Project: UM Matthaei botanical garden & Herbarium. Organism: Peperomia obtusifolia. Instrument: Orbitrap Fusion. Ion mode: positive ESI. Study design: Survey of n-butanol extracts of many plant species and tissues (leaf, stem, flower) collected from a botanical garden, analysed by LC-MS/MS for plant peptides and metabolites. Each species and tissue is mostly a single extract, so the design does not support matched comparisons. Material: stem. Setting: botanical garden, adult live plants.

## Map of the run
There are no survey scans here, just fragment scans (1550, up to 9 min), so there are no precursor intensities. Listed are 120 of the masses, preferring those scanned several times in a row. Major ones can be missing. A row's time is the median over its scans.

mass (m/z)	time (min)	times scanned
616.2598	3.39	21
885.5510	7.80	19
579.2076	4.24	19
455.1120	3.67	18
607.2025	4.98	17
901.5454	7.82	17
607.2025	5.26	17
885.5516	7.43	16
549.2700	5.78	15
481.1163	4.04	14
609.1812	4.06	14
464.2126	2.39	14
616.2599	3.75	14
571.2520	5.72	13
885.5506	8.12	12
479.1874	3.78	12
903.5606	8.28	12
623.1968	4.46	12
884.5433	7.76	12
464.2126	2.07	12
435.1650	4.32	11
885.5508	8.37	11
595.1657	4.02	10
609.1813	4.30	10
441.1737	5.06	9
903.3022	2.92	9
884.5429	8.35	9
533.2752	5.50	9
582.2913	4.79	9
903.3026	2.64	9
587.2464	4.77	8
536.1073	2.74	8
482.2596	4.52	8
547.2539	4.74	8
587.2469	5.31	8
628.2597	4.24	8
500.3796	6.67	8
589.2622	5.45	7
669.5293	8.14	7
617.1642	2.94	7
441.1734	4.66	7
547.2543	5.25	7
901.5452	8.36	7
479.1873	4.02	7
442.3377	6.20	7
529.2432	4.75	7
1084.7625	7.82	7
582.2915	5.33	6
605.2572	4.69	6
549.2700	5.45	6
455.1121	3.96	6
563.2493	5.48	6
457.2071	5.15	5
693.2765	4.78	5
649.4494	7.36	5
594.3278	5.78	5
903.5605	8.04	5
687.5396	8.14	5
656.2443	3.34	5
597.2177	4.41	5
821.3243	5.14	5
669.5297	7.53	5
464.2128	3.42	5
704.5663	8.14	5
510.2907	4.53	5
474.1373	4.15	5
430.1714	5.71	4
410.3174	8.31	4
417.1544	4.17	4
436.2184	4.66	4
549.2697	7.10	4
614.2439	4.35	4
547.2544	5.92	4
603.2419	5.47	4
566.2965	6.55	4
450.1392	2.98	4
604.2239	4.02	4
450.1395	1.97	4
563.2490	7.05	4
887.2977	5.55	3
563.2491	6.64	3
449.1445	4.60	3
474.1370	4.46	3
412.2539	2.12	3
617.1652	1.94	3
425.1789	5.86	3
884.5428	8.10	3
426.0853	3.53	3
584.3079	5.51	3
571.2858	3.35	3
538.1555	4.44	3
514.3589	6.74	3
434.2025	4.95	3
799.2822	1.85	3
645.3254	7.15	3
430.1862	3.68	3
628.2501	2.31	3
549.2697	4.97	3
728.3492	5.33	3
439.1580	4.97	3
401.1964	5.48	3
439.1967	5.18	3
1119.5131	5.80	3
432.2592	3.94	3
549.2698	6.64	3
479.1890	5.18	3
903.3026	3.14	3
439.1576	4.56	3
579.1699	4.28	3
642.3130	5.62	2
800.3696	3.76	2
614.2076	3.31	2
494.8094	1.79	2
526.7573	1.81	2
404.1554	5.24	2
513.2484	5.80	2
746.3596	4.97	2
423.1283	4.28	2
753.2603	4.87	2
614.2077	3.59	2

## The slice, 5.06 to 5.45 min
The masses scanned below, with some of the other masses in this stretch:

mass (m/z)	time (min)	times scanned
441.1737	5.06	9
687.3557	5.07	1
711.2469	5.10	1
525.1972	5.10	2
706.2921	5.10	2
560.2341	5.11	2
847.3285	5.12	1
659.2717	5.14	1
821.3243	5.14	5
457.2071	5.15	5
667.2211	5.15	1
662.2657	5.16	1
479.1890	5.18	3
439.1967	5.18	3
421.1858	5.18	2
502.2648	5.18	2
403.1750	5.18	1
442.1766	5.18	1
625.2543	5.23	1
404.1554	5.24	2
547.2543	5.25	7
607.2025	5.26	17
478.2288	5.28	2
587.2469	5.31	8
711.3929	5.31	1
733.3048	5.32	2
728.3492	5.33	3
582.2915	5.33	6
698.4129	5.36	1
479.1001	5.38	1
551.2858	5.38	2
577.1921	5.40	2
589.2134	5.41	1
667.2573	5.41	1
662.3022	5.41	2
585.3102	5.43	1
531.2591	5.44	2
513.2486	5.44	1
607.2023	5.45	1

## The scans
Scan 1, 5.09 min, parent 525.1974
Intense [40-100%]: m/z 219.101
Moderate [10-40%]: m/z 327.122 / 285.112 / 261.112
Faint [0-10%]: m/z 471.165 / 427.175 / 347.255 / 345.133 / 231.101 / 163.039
The ion is C25H33O12+. Confidence 0.96.
Fragment ions: 163.039 C9H7O3+ | 219.101 C13H15O3+ | 261.112 C15H17O4+ | 285.112 C17H17O4+ | 327.122 C19H19O5+ (C6H14O7 lost) | 471.165 C25H27O9+ (3 H2O lost)

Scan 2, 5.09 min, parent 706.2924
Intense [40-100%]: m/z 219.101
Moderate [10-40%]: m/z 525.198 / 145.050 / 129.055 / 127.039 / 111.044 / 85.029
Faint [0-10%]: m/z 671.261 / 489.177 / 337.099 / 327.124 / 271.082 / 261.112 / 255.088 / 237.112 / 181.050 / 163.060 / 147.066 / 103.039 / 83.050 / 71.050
By mass alone: 129.055 C6H9O3+, 103.039 C4H7O3+, 85.029 C4H5O2+.

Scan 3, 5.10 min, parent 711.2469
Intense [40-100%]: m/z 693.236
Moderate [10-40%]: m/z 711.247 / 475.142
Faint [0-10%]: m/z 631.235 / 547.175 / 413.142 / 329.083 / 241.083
Mass differences fit H2O to 693.236. Candidate ion formulas, none certain: C34H41F2O14+, score 0.86; C40H40ClN2O8+, score 0.13. If right, neutral C34H40F2O14, [M+H]+. Assuming C34H41F2O14+: assigned ions: 693.236 C34H39F2O13+, 631.235 C33H37F2O10+, 547.175 C31H28FO8+, 241.083 C16H11F2+.

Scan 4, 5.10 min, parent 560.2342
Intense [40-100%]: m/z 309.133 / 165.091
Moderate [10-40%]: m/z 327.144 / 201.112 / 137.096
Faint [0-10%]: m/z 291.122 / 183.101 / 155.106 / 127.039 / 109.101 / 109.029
Likely formula C25H34O13 ([M+NH4]+, ion C25H38NO13+). Confidence 0.87.
Fragment ions: 109.029 C6H5O2+ | 127.039 C6H7O3+ | 137.096 C9H13O+ | 155.106 C9H15O2+ | 165.091 C10H13O2+ | 183.101 C10H15O3+ | 201.112 C10H17O4+ | 309.133 C16H21O6+ | 327.144 C16H23O7+

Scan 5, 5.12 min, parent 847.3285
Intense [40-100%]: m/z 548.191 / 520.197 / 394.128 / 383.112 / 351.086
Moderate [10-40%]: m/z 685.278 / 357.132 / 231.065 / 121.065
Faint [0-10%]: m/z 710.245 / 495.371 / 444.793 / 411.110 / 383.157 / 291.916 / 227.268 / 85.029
Likely formula C44H50N2O15 ([M+H]+, ion C44H51N2O15+). Confidence 0.97.
Fragment ions: 85.029 C4H5O2+ | 121.065 C8H9O+ | 231.065 C13H11O4+ | 351.086 C20H15O6+ | 357.132 C20H21O6+ | 383.112 C21H19O7+ | 394.128 C22H20NO6+ | 520.197 C29H30NO8+ | 548.191 C30H30NO9+ | 685.278 C38H41N2O10+ (C6H10O5 lost) | 710.245 C36H40NO14+ (C8H11NO lost)

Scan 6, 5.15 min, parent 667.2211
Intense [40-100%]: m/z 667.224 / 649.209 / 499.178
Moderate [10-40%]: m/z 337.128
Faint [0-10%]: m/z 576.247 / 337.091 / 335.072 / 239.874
Tentative composition C29H40NaO16+. Confidence 0.57.
Fragment ions: 499.178 C21H32NaO12+ (C8H8O4 lost) | 649.209 C29H38NaO15+ (H2O lost) | 667.224 precursor

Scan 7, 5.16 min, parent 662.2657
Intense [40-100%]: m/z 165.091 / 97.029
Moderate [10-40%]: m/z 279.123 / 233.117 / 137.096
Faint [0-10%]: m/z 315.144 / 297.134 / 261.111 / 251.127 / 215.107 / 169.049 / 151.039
Tentative composition C29H44NO16+. Confidence 0.51.
Fragment ions: 97.029 C5H5O2+ | 137.096 C9H13O+ | 151.039 C8H7O3+ | 165.091 C10H13O2+ | 169.049 C8H9O4+ | 233.117 C14H17O3+ | 279.123 C15H19O5+ | 297.134 C15H21O6+

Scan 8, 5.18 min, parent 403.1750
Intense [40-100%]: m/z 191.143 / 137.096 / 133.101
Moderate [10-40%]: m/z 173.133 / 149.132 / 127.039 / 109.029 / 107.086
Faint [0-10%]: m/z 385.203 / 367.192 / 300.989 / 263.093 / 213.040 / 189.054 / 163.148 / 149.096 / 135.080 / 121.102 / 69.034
Likely formula C22H26O7 ([M+H]+, ion C22H27O7+). Confidence 0.79.
Fragment ions: 69.034 C4H5O+ | 107.086 C8H11+ | 109.029 C6H5O2+ | 121.102 C9H13+ | 127.039 C6H7O3+ | 133.101 C10H13+ | 135.080 C9H11O+ | 137.096 C9H13O+ | 149.096 C10H13O+ | 149.132 C11H17+ | 163.148 C12H19+ | 173.133 C13H17+ | 191.143 C13H19O+ | 213.040 C9H9O6+ (C13H18O lost)

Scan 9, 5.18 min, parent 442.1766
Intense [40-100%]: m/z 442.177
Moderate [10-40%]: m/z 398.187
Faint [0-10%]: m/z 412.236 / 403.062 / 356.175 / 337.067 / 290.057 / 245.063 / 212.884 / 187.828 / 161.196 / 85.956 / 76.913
Tentative composition C19H30NaO10+. The selected precursor is its M+1 isotope peak.

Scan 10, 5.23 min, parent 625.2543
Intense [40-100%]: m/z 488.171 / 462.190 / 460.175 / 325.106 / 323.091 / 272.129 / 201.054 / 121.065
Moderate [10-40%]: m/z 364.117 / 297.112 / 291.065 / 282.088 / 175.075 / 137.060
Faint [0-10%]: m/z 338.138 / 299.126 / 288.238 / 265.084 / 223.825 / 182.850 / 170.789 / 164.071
Likely formula C36H36N2O8 ([M+H]+, ion C36H37N2O8+). Confidence 0.94.
Fragment ions: 121.065 C8H9O+ | 137.060 C8H9O2+ | 164.071 C9H10NO2+ | 175.075 C11H11O2+ | 201.054 C12H9O3+ | 272.129 C16H18NO3+ | 282.088 C17H14O4+• | 291.065 C18H11O4+ | 297.112 C18H17O4+ | 323.091 C19H15O5+ | 325.106 C19H17O5+ | 338.138 C20H20NO4+ | 364.117 C21H18NO5+ | 460.175 C27H26NO6+ (C9H11NO2 lost) | 462.190 C27H28NO6+ (C9H9NO2 lost) | 488.171 C28H26NO7+ (C8H11NO lost)
Chance of each structure for C36H36N2O8 [M+H]+: Cannabisin D, COc1cc(C2c3cc(O)c(OC)cc3C=C(C(=O)NCCc3ccc(O)cc3)C2C(=O)NCCc2ccc(O)cc2)ccc1O 10% | Grossamide or its isomer, COc1cc(C2Oc3c(OC)cc(C=CC(=O)NCCc4ccc(O)cc4)cc3C2C(=O)NCCc2ccc(O)cc2)ccc1O 9% | Heliotropamide, COc1cc(C=C2C(=O)N(CCc3ccc(O)cc3)C(c3ccc(O)c(OC)c3)C2C(=O)NCCc2ccc(O)cc2)ccc1O 5% | COc1cc(C=C(C(=O)NCCc2ccc(O)cc2)C(=Cc2ccc(O)c(OC)c2)C(=O)NCCc2ccc(O)cc2)ccc1O 5% | COc1cc(C2c3cc(O)c(OC)cc3C(=CC(=O)NCCc3ccc(O)cc3)C2C(=O)NCCc2ccc(O)cc2)ccc1O 5% | other 66%

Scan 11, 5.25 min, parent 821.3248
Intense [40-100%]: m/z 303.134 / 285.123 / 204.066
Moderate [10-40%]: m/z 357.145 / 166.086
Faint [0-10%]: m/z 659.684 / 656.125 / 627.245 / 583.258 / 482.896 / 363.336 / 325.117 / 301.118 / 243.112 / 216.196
Likely formula C41H48N4O14 ([M+H]+, ion C41H49N4O14+). Confidence 0.97. Likely class: Tetrapyrroles and derivatives.
Fragment ions: 166.086 C9H12NO2+ | 204.066 C11H10NO3+ | 243.112 C14H15N2O2+ | 285.123 C16H17N2O3+ | 301.118 C16H17N2O4+ | 303.134 C16H19N2O4+ | 325.117 C18H17N2O4+ | 357.145 C19H21N2O5+
Chance of each structure: COC(=O)C1C(=O)c2c([nH]c(Cc3[nH]c(C=O)c(C)c3CCOC3OC(CO)C(O)C(O)C3O)c2C)C1c1[nH]c(C=C2NC(=O)C(C3CO3)=C2C)c(C)c1CCC(=O)O as [M+H]+ (in silico) 10% | Ep-PxB-2, COC(=O)C1C(=O)c2c([nH]c(Cc3[nH]c(C=O)c(C)c3CCOC3OC(CO)C(O)C(O)C3O)c2C)C1c1[nH]c(C=C2NC(=O)C(C(O)CO)=C2C)c(C)c1CCC(=O)O as [M+H-H2O]+ 4% | COC(=O)C1C(=O)c2c([nH]c(Cc3[nH]c(C=O)c(C)c3CCOC3OC(CO)C=C(O)C3O)c2C)C1c1[nH]c(C=C2NC(=O)C(C(O)CO)=C2C)c(C)c1CCC(=O)O as [M+H]+ (in silico) 3% | other 83%

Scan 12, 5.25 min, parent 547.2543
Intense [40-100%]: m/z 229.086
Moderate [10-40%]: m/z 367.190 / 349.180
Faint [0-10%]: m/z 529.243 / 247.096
The ion is C29H39O10+. Confidence 0.97.
Fragment ions: 229.086 C14H13O3+ | 247.096 C14H15O4+ | 349.180 C23H25O3+ (C6H14O7 lost) | 367.190 C23H27O4+ (C6H12O6 lost) | 529.243 C29H37O9+ (H2O lost)

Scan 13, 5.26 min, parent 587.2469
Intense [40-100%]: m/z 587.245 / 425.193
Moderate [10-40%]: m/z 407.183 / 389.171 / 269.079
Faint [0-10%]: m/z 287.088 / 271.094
Likely formula C29H40O11 ([M+Na]+, ion C29H40NaO11+). Confidence 0.93.
Fragment ions: 269.079 C14H14NaO4+ | 271.094 C14H16NaO4+ | 287.088 C14H16NaO5+ | 389.171 C23H26NaO4+ (C6H14O7 lost) | 407.183 C23H28NaO5+ (C6H12O6 lost) | 425.193 C23H30NaO6+ (C6H10O5 lost) | 587.245 precursor

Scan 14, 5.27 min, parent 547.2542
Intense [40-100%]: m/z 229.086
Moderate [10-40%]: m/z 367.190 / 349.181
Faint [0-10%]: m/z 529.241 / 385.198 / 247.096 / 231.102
The ion is C29H39O10+. Confidence 0.97.
Fragment ions: 229.086 C14H13O3+ | 247.096 C14H15O4+ | 349.181 C23H25O3+ (C6H14O7 lost) | 367.190 C23H27O4+ (C6H12O6 lost)

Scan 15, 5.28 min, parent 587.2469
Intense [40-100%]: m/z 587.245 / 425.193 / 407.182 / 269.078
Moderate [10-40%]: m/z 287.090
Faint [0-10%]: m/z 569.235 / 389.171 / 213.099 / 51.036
Likely formula C29H40O11 ([M+Na]+, ion C29H40NaO11+). Confidence 0.92.
Fragment ions: 269.078 C14H14NaO4+ | 287.090 C14H16NaO5+ | 407.182 C23H28NaO5+ (C6H12O6 lost) | 425.193 C23H30NaO6+ (C6H10O5 lost) | 569.235 C29H38NaO10+ (H2O lost) | 587.245 precursor

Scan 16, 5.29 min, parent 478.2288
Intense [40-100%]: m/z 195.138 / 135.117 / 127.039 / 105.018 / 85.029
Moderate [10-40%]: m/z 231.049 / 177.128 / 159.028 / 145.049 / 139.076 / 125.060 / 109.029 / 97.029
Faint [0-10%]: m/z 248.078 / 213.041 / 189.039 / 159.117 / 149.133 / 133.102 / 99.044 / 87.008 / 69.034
Likely formula C21H32O11 ([M+NH4]+, ion C21H36NO11+). Confidence 0.99.
Fragment ions: 69.034 C4H5O+ | 85.029 C4H5O2+ | 87.008 C3H3O3+ | 97.029 C5H5O2+ | 99.044 C5H7O2+ | 105.018 C3H5O4+ | 109.029 C6H5O2+ | 125.060 C7H9O2+ | 127.039 C6H7O3+ | 133.102 C10H13+ | 135.117 C10H15+ | 139.076 C8H11O2+ | 145.049 C6H9O4+ | 149.133 C11H17+ | 159.028 C6H7O5+ | 159.117 C12H15+ | 177.128 C12H17O+ | 195.138 C12H19O2+ | 213.041 C9H9O6+ | 231.049 C9H11O7+
Chance of each structure for C21H32O11 [M+NH4]+: CCC=CCC1C(CC(=O)O)CCC1OC1OC(COC(=O)CC(=O)O)C(O)C(O)C1O (in silico) 12% | other 88%

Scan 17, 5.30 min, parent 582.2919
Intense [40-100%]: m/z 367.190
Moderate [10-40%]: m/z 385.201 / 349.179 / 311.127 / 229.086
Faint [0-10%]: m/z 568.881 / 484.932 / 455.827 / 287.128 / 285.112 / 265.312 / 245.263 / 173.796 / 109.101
Elutes with scan 13, and the two masses fit one molecule, C29H40O11, as [M+Na]+ there and [M+NH4]+ here. The ion is then C29H44NO11+.

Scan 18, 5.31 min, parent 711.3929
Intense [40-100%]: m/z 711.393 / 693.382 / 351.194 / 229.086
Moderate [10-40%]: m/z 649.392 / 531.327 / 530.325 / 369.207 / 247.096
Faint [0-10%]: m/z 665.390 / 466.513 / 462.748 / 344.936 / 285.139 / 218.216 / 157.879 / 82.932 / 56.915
Mass differences fit H2O to 693.382.

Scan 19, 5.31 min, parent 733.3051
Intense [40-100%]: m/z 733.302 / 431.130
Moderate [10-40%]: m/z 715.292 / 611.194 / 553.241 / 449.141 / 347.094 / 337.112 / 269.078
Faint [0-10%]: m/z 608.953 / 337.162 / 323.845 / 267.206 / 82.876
Likely formula C35H50O15 ([M+Na]+, ion C35H50NaO15+). Confidence 0.84.
Fragment ions: 269.078 C14H14NaO4+ | 337.162 C16H26NaO6+ | 431.130 C20H24NaO9+ | 449.141 C20H26NaO10+ | 553.241 C29H38NaO9+ (C6H12O6 lost) | 611.194 C26H36NaO15+ (C9H14 lost) | 715.292 C35H48NaO14+ (H2O lost) | 733.302 precursor

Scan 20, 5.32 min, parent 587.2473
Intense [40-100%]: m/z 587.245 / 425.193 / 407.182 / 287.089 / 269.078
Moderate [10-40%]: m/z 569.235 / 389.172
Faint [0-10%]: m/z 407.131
Likely formula C29H40O11 ([M+Na]+, ion C29H40NaO11+). Confidence 0.90.
Fragment ions: 269.078 C14H14NaO4+ | 287.089 C14H16NaO5+ | 389.172 C23H26NaO4+ (C6H14O7 lost) | 407.131 C18H24NaO9+ (C11H16O2 lost) | 407.182 C23H28NaO5+ (C6H12O6 lost) | 425.193 C23H30NaO6+ (C6H10O5 lost) | 569.235 C29H38NaO10+ (H2O lost) | 587.245 precursor

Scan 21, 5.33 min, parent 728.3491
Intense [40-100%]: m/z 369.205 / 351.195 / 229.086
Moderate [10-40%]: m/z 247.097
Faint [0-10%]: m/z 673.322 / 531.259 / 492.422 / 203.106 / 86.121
Elutes with scan 19, and the two masses fit one molecule, C35H50O15, as [M+Na]+ there and [M+NH4]+ here. That would make the ion C35H54NO15+.
Fragment ions: 203.106 C13H15O2+ | 229.086 C14H13O3+ | 247.097 C14H15O4+ | 351.195 C23H27O3+ | 369.205 C23H29O4+ | 531.259 C29H39O9+ (C6H15NO6 lost)

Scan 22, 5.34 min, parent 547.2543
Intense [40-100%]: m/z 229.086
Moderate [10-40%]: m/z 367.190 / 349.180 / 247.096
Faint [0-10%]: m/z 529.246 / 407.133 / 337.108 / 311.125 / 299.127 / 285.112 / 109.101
The ion is C29H39O10+. Confidence 0.97.
Fragment ions: 109.101 C8H13+ | 229.086 C14H13O3+ | 247.096 C14H15O4+ | 285.112 C17H17O4+ | 299.127 C18H19O4+ | 349.180 C23H25O3+ (C6H14O7 lost) | 367.190 C23H27O4+ (C6H12O6 lost) | 529.246 C29H37O9+ (H2O lost)

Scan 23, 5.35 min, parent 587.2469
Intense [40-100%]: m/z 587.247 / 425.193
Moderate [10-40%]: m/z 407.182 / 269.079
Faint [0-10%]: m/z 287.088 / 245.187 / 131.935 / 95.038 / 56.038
Likely formula C29H40O11 ([M+Na]+, ion C29H40NaO11+). Confidence 0.92.
Fragment ions: 245.187 C15H26NaO+ | 269.079 C14H14NaO4+ | 407.182 C23H28NaO5+ (C6H12O6 lost) | 425.193 C23H30NaO6+ (C6H10O5 lost) | 587.247 precursor

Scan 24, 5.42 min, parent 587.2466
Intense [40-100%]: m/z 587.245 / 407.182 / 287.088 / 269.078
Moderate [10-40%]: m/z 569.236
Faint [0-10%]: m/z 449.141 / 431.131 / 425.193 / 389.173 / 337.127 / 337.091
Likely formula C29H40O11 ([M+Na]+, ion C29H40NaO11+). Confidence 0.91.
Fragment ions: 269.078 C14H14NaO4+ | 287.088 C14H16NaO5+ | 389.173 C23H26NaO4+ (C6H14O7 lost) | 407.182 C23H28NaO5+ (C6H12O6 lost) | 425.193 C23H30NaO6+ (C6H10O5 lost) | 431.131 C20H24NaO9+ (C9H16O2 lost) | 449.141 C20H26NaO10+ (C9H14O lost) | 569.236 C29H38NaO10+ (H2O lost) | 587.245 precursor

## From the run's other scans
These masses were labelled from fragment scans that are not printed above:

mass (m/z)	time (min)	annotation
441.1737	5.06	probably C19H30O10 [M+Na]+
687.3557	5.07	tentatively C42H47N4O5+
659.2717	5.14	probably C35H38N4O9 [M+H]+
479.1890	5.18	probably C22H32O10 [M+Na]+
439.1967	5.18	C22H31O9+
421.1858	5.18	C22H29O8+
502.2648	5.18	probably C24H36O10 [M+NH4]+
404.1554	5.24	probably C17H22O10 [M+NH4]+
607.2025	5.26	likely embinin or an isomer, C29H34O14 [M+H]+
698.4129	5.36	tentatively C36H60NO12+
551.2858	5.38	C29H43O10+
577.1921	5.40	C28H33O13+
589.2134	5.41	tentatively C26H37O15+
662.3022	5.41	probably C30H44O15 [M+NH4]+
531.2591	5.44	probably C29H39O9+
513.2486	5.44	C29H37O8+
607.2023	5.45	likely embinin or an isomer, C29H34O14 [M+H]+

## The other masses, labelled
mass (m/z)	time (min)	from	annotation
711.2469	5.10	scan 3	no label
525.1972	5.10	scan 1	C25H33O12+
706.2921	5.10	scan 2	no label
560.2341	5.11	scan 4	probably C25H34O13 [M+NH4]+
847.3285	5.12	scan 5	probably C44H50N2O15 [M+H]+
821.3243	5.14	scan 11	probably C41H48N4O14 [M+H]+
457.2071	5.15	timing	probably [M+H]+ of the molecule that gives 479.1890 (C22H32O10)
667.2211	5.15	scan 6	tentatively C29H40NaO16+
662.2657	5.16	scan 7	tentatively C29H44NO16+
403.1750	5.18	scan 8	probably C22H26O7 [M+H]+
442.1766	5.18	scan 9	perhaps an isotope peak of C19H30NaO10+
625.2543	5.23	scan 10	probably C36H36N2O8 [M+H]+
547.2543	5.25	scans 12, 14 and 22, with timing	probably [M+H-H2O]+ of the molecule that gives 582.2915 (C29H40O11)
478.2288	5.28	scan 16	probably C21H32O11 [M+NH4]+
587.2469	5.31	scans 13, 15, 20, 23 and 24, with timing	probably [M+Na]+ of the molecule that gives 582.2915 (C29H40O11)
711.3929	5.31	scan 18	no label
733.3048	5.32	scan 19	probably C35H50O15 [M+Na]+
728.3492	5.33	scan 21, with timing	probably [M+NH4]+ of the molecule that gives 733.3048 (C35H50O15)
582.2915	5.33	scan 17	probably C29H40O11 [M+NH4]+ (the spectrum may be mixed)
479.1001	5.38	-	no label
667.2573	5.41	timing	probably [M+Na]+ of the molecule that gives 662.3022 (C30H44O15)
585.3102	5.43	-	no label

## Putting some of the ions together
- At 5.18 min, 2 masses probably come from one molecule, C22H32O10: 479.1890 [M+Na]+ and 457.2071 [M+H]+.
- At 5.32 min, 2 masses probably come from one molecule, C35H50O15: 733.3048 [M+Na]+ and 728.3492 [M+NH4]+.
- At 5.33 min, 3 masses probably come from one molecule, C29H40O11: 582.2915 [M+NH4]+, 587.2469 [M+Na]+ and 547.2543 [M+H-H2O]+.
- At 5.41 min, 2 masses probably come from one molecule, C30H44O15: 662.3022 [M+NH4]+ and 667.2573 [M+Na]+.